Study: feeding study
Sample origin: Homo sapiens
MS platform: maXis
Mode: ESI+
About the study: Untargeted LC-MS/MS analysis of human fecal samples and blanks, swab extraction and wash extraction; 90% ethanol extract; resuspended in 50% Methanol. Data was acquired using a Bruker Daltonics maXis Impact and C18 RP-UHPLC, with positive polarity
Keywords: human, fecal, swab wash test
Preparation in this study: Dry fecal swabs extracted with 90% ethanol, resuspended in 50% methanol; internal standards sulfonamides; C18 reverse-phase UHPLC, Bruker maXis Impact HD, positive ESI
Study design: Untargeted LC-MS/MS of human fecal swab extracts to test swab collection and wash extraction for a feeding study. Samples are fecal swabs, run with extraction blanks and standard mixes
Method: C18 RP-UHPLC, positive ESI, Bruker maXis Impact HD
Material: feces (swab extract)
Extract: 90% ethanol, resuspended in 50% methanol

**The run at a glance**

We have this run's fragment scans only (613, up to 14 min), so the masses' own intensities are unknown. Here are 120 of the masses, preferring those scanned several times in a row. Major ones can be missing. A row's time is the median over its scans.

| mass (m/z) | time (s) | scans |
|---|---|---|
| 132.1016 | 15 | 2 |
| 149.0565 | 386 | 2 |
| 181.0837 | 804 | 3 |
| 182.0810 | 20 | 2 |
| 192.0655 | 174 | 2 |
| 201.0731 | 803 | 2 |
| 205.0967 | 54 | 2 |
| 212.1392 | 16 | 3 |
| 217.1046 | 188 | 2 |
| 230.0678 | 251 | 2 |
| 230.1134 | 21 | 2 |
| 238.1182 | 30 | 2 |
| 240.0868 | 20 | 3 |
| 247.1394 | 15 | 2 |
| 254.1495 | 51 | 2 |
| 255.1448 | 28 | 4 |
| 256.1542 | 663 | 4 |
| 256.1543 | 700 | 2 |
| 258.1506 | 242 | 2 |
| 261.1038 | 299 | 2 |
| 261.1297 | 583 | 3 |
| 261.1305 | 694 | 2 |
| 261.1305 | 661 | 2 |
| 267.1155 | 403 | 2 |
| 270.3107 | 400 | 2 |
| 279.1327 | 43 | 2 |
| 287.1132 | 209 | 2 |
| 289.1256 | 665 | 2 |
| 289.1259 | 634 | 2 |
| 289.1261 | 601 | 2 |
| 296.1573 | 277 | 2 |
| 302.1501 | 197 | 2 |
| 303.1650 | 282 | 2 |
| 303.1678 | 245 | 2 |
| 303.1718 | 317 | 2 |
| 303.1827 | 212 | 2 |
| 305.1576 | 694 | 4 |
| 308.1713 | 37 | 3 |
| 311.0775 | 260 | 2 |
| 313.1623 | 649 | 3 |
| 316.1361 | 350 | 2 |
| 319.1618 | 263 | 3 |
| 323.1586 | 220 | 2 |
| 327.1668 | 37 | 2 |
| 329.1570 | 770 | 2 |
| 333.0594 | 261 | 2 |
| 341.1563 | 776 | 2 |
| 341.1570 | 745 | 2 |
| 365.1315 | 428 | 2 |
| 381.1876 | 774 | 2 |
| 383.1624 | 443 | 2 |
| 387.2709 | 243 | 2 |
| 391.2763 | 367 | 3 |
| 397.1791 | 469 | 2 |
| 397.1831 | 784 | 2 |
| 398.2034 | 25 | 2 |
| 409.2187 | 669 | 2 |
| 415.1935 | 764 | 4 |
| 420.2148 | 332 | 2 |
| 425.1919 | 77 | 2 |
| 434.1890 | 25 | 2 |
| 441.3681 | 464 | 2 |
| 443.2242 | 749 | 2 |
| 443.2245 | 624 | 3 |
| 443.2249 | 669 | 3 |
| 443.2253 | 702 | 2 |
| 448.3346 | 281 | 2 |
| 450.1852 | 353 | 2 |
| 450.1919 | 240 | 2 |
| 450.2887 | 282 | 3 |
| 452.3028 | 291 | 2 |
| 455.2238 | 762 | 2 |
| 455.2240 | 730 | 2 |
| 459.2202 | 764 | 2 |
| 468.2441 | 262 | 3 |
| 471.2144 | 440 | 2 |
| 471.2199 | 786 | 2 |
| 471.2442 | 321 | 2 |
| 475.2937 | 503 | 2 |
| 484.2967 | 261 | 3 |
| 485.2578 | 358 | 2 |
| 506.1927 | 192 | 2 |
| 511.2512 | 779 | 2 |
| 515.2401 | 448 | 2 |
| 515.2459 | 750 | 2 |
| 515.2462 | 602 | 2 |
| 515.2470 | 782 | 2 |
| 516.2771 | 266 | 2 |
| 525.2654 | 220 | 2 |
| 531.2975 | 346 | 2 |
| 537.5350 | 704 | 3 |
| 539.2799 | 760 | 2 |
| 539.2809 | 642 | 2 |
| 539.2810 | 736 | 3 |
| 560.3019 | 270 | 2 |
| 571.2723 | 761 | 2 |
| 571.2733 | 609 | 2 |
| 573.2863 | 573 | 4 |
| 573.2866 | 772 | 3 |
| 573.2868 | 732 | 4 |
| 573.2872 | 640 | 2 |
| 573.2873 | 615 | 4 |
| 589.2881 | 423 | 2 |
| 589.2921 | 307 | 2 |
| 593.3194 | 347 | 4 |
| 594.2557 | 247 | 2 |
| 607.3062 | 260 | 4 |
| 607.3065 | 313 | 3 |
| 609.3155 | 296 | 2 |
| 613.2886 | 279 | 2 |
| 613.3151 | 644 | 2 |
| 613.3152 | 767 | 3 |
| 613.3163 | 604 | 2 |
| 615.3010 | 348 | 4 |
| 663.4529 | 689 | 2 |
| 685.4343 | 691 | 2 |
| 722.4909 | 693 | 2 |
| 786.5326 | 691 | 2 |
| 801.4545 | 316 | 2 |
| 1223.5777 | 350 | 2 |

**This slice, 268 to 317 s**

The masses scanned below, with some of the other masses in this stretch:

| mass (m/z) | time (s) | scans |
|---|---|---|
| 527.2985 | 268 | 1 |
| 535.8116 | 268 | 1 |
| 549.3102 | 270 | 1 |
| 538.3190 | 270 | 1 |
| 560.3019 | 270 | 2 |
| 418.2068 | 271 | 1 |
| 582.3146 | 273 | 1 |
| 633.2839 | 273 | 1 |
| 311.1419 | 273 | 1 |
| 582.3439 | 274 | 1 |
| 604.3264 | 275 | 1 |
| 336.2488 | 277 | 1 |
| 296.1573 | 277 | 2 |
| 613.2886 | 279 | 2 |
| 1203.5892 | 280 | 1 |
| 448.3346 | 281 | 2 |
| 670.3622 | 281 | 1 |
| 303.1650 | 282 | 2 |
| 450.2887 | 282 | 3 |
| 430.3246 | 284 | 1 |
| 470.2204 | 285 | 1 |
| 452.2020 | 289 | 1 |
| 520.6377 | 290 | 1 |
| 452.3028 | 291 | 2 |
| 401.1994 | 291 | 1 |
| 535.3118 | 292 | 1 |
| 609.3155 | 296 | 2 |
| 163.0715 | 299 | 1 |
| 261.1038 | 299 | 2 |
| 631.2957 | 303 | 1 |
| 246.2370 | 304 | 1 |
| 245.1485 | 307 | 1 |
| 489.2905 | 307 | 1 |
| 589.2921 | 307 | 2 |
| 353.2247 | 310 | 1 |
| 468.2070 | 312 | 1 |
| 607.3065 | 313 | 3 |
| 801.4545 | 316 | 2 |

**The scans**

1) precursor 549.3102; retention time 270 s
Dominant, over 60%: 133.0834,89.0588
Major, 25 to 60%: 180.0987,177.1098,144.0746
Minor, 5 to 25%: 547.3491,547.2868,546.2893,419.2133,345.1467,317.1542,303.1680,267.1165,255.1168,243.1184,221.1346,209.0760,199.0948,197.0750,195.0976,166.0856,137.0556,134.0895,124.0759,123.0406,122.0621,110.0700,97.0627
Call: Tentative composition C23H49O14+. A better scan would help confirm this. Much of the strong signal is not assigned to this ion.

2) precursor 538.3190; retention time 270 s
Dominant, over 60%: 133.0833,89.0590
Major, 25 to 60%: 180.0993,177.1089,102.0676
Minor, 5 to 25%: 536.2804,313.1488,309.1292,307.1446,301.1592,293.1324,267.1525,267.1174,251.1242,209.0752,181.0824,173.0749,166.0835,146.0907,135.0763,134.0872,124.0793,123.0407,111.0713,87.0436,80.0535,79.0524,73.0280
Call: Small ions: 146.0907 C5H12N3O2+, 89.0590 C4H9O2+, 87.0436 C4H7O2+, 73.0280 C3H5O2+. Possible markers: 89.0590 (polyethylene glycol unit).

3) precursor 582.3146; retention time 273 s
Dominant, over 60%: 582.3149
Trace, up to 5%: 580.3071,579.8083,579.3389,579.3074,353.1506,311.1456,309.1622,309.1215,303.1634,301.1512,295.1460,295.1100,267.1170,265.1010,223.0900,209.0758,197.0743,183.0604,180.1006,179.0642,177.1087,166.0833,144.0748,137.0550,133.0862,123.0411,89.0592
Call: Small ions: 89.0592 C4H9O2+. Possible markers: 89.0592 (polyethylene glycol unit).

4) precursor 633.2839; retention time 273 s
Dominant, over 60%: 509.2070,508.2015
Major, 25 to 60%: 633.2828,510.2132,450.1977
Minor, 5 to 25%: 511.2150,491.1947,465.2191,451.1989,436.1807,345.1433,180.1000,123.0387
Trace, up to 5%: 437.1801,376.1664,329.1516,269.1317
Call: Tentative composition C34H41N4O8+.
Assigned peaks:
437.1801 = C23H25N4O5+
508.2015 = C28H30NO8+

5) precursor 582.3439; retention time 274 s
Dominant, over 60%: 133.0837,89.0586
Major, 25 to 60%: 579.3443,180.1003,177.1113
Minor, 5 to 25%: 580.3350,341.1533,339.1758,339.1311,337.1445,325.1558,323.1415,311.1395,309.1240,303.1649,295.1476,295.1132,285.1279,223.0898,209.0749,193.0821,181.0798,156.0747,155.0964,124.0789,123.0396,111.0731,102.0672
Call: Small ions: 89.0586 C4H9O2+. Possible markers: 89.0586 (polyethylene glycol unit).

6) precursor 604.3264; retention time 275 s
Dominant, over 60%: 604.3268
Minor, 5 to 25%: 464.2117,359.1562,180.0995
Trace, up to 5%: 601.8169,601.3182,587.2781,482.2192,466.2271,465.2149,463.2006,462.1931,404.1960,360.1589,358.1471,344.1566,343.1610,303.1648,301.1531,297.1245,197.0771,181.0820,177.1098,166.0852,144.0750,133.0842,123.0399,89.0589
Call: Small ions: 144.0750 C5H10N3O2+, 89.0589 C4H9O2+. Possible markers: 89.0589 (polyethylene glycol unit).

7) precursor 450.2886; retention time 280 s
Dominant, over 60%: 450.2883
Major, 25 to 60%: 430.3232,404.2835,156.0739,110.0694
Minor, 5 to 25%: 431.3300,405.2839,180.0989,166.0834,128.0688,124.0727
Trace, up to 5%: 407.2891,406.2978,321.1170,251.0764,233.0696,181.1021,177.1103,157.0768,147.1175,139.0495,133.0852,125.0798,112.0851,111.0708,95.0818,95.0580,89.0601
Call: Precursor loses CH2O2 to 404.2835. Small ions: 147.1175 C11H15+, 89.0601 C4H9O2+.

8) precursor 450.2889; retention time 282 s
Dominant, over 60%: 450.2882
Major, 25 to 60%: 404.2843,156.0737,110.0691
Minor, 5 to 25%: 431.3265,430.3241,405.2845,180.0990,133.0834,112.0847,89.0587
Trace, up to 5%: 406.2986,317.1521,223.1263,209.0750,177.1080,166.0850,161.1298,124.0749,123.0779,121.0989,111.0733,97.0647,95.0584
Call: Precursor loses CH2O2 to 404.2843. Small ions: 89.0587 C4H9O2+.

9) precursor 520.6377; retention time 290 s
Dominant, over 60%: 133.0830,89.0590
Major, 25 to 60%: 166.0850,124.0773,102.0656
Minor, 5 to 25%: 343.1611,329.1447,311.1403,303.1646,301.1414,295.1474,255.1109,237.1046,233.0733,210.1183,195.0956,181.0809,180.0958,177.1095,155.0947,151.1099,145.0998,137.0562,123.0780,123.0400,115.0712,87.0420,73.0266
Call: Small ions: 124.0773 C7H10NO+, 89.0590 C4H9O2+. Possible markers: 89.0590 (polyethylene glycol unit).

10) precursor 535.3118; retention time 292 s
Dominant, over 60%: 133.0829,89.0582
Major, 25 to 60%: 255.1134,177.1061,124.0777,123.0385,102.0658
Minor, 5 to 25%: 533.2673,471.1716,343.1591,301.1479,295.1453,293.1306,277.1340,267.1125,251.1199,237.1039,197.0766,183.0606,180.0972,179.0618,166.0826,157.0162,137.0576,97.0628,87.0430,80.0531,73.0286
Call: Small ions: 89.0582 C4H9O2+, 87.0430 C4H7O2+, 73.0286 C3H5O2+. Possible markers: 89.0582 (polyethylene glycol unit).

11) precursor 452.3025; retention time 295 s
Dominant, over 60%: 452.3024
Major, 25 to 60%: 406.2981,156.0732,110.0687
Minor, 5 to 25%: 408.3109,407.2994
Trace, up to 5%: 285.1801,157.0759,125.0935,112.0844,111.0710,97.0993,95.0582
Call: Precursor loses CO2 to 408.3109, CH2O2 to 406.2981.

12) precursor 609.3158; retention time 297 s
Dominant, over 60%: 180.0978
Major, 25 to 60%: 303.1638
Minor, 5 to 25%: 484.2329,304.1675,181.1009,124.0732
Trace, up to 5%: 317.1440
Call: Tentative composition C33H43N4O7+. The selected precursor is its M+2 isotope peak.

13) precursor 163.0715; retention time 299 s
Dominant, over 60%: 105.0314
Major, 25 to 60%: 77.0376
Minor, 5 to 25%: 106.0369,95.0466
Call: No confident match or formula.

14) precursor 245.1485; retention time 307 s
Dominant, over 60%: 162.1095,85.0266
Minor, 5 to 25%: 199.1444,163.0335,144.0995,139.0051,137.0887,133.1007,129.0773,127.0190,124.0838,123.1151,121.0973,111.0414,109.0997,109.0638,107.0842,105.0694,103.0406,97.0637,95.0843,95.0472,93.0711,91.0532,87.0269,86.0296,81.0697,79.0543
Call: Tentative composition C11H21N2O4+. The call may need more than this one scan. Much of the strong signal is not assigned to this ion.

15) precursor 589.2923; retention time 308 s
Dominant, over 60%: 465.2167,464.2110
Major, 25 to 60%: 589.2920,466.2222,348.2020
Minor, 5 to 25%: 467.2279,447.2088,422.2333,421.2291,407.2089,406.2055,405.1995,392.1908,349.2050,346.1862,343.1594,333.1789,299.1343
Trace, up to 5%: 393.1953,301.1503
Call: Tentative formulas, best first: C34H41N2O7+, score 0.15.

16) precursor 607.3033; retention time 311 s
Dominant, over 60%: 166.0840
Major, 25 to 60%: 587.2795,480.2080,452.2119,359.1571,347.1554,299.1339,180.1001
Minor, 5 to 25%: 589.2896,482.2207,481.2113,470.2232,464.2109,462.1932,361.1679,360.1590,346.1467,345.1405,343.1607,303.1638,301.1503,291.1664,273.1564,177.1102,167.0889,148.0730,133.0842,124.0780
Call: Precursor loses H2O to 589.2896.

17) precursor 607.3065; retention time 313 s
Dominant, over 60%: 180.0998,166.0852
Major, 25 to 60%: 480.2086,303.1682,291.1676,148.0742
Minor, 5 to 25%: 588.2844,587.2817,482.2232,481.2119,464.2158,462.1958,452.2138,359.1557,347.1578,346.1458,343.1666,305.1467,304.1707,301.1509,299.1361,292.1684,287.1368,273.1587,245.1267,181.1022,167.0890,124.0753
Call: C33H43N4O7+; most likely C33H42N4O7 as [M+H]+. No structure assigned. Class: Tetrapyrroles and derivatives. A better scan would help confirm this.
Assigned peaks:
124.0753 = C7H10NO+
166.0852 = C9H12NO2+
273.1587 = C16H21N2O2+
301.1509 = C12H21N4O5+
346.1458 = C22H20NO3+
359.1557 = C14H23N4O7+
452.2138 = C25H30N3O5+
464.2158 = C26H30N3O5+
480.2086 = C26H30N3O6+

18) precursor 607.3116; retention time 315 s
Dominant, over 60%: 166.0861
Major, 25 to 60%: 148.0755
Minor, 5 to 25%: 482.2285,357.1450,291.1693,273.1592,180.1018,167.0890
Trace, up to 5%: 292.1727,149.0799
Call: C33H43N4O7+; most likely C33H42N4O7 as [M+H]+. No structure assigned. Class: Tetrapyrroles and derivatives.
Assigned peaks:
148.0755 = C9H10NO+
166.0861 = C9H12NO2+
180.1018 = C10H14NO2+
273.1592 = C16H21N2O2+

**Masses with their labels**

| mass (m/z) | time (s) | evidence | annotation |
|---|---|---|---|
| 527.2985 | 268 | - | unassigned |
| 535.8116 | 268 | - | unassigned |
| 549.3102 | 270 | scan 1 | tentatively C23H49O14+ (the spectrum may be mixed) |
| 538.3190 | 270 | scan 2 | unassigned |
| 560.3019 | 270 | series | probably a PEG-type polymer or detergent, in a series 44.026 Da apart in neutral mass |
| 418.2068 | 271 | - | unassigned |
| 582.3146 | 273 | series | probably a PEG-type polymer or detergent, in a series 44.026 Da apart in neutral mass |
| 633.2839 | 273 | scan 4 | tentatively C34H41N4O8+ |
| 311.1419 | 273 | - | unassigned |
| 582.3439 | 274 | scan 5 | unassigned |
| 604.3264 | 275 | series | probably a PEG-type polymer or detergent, in a series 44.026 Da apart in neutral mass |
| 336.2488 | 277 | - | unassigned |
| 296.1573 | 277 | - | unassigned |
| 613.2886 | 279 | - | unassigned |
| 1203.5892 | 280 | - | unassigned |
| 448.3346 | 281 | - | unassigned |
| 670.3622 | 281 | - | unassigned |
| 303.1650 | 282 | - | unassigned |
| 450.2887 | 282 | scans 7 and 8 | unassigned |
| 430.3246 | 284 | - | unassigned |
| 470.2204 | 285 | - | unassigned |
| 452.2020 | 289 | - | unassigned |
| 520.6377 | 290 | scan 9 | unassigned |
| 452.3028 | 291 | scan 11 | unassigned |
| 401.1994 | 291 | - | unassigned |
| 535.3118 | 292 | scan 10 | unassigned |
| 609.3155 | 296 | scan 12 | perhaps an isotope peak of C33H43N4O7+ |
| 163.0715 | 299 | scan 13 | unassigned |
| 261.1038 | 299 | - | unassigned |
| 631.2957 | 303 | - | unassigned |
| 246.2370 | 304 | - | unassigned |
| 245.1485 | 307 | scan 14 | tentatively C11H21N2O4+ (the spectrum may be mixed) |
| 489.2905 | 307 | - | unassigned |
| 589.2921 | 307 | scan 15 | unassigned |
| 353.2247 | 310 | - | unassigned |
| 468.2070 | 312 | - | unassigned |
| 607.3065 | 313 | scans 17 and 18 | probably C33H42N4O7 [M+H]+ |
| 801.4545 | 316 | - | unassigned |